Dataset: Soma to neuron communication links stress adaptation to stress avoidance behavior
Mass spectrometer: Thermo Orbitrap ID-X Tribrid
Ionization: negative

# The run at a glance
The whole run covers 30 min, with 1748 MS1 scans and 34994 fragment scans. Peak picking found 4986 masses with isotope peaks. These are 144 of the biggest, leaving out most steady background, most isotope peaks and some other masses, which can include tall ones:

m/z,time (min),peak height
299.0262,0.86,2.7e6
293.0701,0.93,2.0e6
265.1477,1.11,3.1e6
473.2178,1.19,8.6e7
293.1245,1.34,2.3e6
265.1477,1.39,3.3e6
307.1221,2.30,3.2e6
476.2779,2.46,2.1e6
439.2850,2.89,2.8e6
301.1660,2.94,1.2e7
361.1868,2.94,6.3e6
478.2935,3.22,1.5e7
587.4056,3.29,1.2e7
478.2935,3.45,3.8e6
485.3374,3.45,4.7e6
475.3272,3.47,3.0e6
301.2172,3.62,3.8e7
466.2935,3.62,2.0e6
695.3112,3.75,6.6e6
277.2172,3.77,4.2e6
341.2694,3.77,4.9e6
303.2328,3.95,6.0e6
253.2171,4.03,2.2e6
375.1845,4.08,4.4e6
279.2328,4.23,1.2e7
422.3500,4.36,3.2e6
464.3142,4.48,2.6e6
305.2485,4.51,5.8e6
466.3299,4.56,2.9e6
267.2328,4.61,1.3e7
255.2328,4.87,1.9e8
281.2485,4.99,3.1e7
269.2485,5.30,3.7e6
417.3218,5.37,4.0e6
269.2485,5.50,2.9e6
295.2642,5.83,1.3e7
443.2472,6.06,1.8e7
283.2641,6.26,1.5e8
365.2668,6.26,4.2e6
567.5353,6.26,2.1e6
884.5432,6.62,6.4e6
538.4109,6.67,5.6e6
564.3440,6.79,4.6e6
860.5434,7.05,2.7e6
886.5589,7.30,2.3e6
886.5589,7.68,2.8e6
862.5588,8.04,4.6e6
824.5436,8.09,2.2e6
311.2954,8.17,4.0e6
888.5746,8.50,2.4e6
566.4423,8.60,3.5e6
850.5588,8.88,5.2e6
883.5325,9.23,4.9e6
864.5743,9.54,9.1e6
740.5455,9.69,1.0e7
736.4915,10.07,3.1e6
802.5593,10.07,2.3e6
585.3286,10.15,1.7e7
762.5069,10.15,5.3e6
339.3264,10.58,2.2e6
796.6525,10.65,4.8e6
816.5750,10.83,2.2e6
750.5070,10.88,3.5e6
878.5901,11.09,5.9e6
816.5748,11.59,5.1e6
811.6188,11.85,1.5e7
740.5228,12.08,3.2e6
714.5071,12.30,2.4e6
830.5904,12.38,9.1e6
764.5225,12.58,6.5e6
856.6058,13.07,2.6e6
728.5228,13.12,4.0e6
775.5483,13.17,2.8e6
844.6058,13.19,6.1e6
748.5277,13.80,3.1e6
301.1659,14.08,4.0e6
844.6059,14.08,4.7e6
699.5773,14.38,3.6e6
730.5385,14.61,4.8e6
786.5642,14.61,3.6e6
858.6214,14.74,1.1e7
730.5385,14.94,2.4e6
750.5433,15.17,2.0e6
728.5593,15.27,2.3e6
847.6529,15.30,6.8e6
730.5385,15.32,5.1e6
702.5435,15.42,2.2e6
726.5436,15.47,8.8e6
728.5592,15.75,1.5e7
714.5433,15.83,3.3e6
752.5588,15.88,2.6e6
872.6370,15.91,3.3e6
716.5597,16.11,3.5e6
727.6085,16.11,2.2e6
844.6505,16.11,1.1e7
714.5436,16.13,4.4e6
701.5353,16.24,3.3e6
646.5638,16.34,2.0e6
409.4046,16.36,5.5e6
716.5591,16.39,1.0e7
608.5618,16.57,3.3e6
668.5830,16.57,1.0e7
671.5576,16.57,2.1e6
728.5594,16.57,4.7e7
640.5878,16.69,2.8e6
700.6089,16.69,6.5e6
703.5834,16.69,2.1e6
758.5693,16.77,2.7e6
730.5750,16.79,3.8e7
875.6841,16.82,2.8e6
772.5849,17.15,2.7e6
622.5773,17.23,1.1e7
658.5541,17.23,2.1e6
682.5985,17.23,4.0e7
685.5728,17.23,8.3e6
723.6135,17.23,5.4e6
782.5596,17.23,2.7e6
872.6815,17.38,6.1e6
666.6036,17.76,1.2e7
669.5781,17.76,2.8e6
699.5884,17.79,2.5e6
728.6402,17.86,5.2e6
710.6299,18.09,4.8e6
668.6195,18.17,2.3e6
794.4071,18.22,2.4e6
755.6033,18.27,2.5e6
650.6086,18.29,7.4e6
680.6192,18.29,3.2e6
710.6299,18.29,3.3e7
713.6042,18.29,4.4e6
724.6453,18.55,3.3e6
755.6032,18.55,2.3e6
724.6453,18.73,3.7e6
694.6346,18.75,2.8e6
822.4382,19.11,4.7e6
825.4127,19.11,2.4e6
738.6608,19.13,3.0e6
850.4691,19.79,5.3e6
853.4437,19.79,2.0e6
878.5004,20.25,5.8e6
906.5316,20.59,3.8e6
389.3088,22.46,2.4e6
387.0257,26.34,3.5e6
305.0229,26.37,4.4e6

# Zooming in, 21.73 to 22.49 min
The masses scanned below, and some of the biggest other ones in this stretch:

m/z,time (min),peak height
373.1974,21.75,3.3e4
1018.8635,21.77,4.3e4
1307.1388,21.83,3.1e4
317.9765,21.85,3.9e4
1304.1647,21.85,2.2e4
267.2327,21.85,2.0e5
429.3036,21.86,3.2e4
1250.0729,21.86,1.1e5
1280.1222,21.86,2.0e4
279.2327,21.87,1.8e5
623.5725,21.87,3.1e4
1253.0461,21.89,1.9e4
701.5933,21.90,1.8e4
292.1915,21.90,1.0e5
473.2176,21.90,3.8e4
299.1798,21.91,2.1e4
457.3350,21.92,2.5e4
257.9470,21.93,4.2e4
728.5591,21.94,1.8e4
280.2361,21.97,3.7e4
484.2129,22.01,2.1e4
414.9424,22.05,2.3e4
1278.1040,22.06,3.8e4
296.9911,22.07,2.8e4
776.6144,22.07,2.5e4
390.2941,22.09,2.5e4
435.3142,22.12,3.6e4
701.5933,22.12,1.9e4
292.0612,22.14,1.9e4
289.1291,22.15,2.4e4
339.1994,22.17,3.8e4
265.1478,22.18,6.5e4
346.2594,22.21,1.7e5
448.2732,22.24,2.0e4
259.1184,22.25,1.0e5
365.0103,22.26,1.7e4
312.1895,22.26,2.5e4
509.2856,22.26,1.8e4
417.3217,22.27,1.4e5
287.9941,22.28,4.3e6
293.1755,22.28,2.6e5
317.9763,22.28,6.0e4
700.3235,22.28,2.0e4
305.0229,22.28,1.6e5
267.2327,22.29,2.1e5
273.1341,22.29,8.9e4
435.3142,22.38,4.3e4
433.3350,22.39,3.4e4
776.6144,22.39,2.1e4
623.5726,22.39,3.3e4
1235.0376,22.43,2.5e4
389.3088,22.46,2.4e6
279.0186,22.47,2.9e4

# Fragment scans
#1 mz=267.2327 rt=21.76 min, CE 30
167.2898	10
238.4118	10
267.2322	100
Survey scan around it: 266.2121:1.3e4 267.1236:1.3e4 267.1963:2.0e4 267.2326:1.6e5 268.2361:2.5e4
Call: Ion formula probably C17H31O2-. A better scan would help confirm this.

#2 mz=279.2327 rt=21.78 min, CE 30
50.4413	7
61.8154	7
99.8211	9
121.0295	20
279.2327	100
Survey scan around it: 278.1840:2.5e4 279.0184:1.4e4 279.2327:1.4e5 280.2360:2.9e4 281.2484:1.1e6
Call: The ion is C18H31O2-. A better scan would help confirm this.

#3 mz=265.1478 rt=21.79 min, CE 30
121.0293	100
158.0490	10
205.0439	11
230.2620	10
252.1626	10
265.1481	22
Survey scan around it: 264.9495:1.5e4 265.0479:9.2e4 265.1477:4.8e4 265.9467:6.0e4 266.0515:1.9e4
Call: Tentative formulas, best first: C12H25O4S-, score 0.21. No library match. The spectrum may be mixed.

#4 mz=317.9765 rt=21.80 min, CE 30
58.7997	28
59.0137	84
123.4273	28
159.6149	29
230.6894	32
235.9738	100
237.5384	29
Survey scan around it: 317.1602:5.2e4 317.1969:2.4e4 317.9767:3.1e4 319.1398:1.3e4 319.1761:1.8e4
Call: Reads as salt cluster ion (C6H11NO8PNaK-). The spectrum may be mixed.

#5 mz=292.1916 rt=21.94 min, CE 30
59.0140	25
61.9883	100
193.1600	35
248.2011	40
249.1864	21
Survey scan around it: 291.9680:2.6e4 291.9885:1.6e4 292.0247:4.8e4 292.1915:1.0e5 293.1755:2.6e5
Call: The ion is C17H26NO3-. Another ion of the same compound would help confirm this.

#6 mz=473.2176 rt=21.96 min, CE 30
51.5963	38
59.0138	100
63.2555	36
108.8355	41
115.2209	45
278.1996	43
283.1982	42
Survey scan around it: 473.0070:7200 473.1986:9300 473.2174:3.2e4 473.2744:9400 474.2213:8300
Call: Ion formula probably C26H33O8-. Some main peaks are unassigned, so the spectrum may be mixed. The spectrum may be mixed.

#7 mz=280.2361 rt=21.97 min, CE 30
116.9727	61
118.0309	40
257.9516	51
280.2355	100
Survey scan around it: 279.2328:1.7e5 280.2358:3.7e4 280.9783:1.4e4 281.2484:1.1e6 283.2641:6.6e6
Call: Ion formula probably C18H31O2-. The selected precursor is its M+1 isotope peak.

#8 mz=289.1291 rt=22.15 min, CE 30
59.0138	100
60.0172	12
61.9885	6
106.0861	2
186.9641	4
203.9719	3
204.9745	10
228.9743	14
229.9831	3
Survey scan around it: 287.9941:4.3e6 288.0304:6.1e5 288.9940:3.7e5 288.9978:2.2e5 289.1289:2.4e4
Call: Ion formula probably C13H21O7-. The call may need more than this one scan. The spectrum may be mixed.

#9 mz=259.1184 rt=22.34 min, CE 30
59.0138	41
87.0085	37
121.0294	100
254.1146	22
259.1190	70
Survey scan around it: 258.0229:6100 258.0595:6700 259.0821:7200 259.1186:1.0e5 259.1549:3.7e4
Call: Fragment formulas: 121.0294 C7H5O2-, 87.0085 C3H3O3-, 59.0138 C2H3O2-. The ion is C12H19O6-.

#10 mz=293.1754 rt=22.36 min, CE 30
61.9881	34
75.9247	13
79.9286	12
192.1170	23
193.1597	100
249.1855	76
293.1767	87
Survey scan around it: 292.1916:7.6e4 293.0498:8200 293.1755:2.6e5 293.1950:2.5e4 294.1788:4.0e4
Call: The ion is C17H25O4-.

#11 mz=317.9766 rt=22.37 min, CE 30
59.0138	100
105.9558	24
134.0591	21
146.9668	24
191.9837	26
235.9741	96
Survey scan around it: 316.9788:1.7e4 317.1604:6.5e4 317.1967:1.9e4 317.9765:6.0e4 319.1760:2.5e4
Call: Reads as salt cluster ion (C6H11NO8PNaK-). A better scan would help confirm this.

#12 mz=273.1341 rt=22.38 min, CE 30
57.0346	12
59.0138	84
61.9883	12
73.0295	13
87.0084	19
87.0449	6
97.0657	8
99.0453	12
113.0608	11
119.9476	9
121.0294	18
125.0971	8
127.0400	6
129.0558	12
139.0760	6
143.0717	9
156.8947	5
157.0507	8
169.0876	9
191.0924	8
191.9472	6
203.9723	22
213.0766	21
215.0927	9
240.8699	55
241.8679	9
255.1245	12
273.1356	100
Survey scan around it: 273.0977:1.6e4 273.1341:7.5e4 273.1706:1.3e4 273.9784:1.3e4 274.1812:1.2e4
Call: Neutral losses: H2O to 255.1245. Ion formula probably C13H21O6-.

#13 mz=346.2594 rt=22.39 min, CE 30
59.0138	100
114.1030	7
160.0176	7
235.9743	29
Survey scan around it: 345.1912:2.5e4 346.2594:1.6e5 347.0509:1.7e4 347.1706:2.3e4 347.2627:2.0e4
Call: The ion is C18H36NO5-.

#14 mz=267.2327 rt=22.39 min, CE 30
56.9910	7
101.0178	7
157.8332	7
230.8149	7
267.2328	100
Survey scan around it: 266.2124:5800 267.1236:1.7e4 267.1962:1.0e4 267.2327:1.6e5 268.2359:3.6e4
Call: Ion formula probably C17H31O2-. A better scan would help confirm this.

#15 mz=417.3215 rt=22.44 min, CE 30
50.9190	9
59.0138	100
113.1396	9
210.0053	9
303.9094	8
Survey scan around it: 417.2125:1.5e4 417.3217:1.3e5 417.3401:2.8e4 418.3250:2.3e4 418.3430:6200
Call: The ion is C23H45O6-.

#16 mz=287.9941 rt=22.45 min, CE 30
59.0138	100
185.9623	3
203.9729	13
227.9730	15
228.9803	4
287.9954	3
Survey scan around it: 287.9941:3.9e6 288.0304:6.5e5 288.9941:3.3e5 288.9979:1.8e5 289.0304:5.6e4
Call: Neutral losses: C2H4O2 to 227.9730. Tentative formulas, best first: C8H8N3O5P2-, score 0.48. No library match.

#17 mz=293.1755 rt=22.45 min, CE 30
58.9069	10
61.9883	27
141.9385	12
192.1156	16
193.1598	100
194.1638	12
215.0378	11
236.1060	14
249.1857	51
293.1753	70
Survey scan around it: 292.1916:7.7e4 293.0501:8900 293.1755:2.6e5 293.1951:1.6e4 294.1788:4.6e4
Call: The ion is C17H25O4-.

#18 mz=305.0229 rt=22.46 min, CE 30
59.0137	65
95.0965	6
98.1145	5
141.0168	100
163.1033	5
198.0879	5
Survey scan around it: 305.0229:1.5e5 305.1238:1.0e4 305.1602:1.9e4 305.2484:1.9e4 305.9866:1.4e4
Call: Reads as salt cluster ion (C8H12O8Na3-). A better scan would help confirm this.

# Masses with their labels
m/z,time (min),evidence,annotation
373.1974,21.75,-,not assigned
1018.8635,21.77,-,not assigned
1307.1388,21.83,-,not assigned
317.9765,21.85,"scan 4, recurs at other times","probably a salt cluster ion (perhaps background, or a peak's tail)"
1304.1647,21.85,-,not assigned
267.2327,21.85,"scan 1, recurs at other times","tentatively C17H31O2- (perhaps background, or a peak's tail)"
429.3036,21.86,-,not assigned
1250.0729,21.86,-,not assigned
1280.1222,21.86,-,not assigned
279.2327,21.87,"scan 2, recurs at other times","probably C18H31O2- (perhaps background, or a peak's tail)"
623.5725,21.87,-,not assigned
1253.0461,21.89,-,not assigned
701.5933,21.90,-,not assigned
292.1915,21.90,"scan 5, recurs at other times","probably C17H26NO3- (perhaps background, or a peak's tail)"
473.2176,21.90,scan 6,tentatively C26H33O8- (the spectrum may be mixed)
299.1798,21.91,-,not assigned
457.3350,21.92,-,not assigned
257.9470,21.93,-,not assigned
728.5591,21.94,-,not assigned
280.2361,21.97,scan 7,perhaps an isotope peak of C18H31O2-
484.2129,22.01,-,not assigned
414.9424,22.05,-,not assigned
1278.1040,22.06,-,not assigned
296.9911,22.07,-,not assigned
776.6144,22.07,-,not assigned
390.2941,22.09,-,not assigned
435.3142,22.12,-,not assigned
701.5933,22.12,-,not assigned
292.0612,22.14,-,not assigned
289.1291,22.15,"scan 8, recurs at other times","tentatively C13H21O7- (the spectrum may be mixed) (perhaps background, or a peak's tail)"
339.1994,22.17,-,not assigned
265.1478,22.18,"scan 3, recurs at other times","not assigned (perhaps background, or a peak's tail)"
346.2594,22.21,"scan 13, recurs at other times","C18H36NO5- (perhaps background, or a peak's tail)"
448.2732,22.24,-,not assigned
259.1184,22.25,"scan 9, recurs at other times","C12H19O6- (perhaps background, or a peak's tail)"
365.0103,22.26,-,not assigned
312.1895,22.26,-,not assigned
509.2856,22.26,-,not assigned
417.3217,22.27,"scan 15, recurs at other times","C23H45O6- (perhaps background, or a peak's tail)"
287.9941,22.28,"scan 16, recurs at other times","not assigned (perhaps background, or a peak's tail)"
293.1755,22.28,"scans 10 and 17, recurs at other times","C17H25O4- (perhaps background, or a peak's tail)"
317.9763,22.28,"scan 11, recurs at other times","probably a salt cluster ion (perhaps background, or a peak's tail)"
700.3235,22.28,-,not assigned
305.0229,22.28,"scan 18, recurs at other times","probably a salt cluster ion (perhaps background, or a peak's tail)"
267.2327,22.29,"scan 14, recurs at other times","tentatively C17H31O2- (perhaps background, or a peak's tail)"
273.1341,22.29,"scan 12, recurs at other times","tentatively C13H21O6- (perhaps background, or a peak's tail)"
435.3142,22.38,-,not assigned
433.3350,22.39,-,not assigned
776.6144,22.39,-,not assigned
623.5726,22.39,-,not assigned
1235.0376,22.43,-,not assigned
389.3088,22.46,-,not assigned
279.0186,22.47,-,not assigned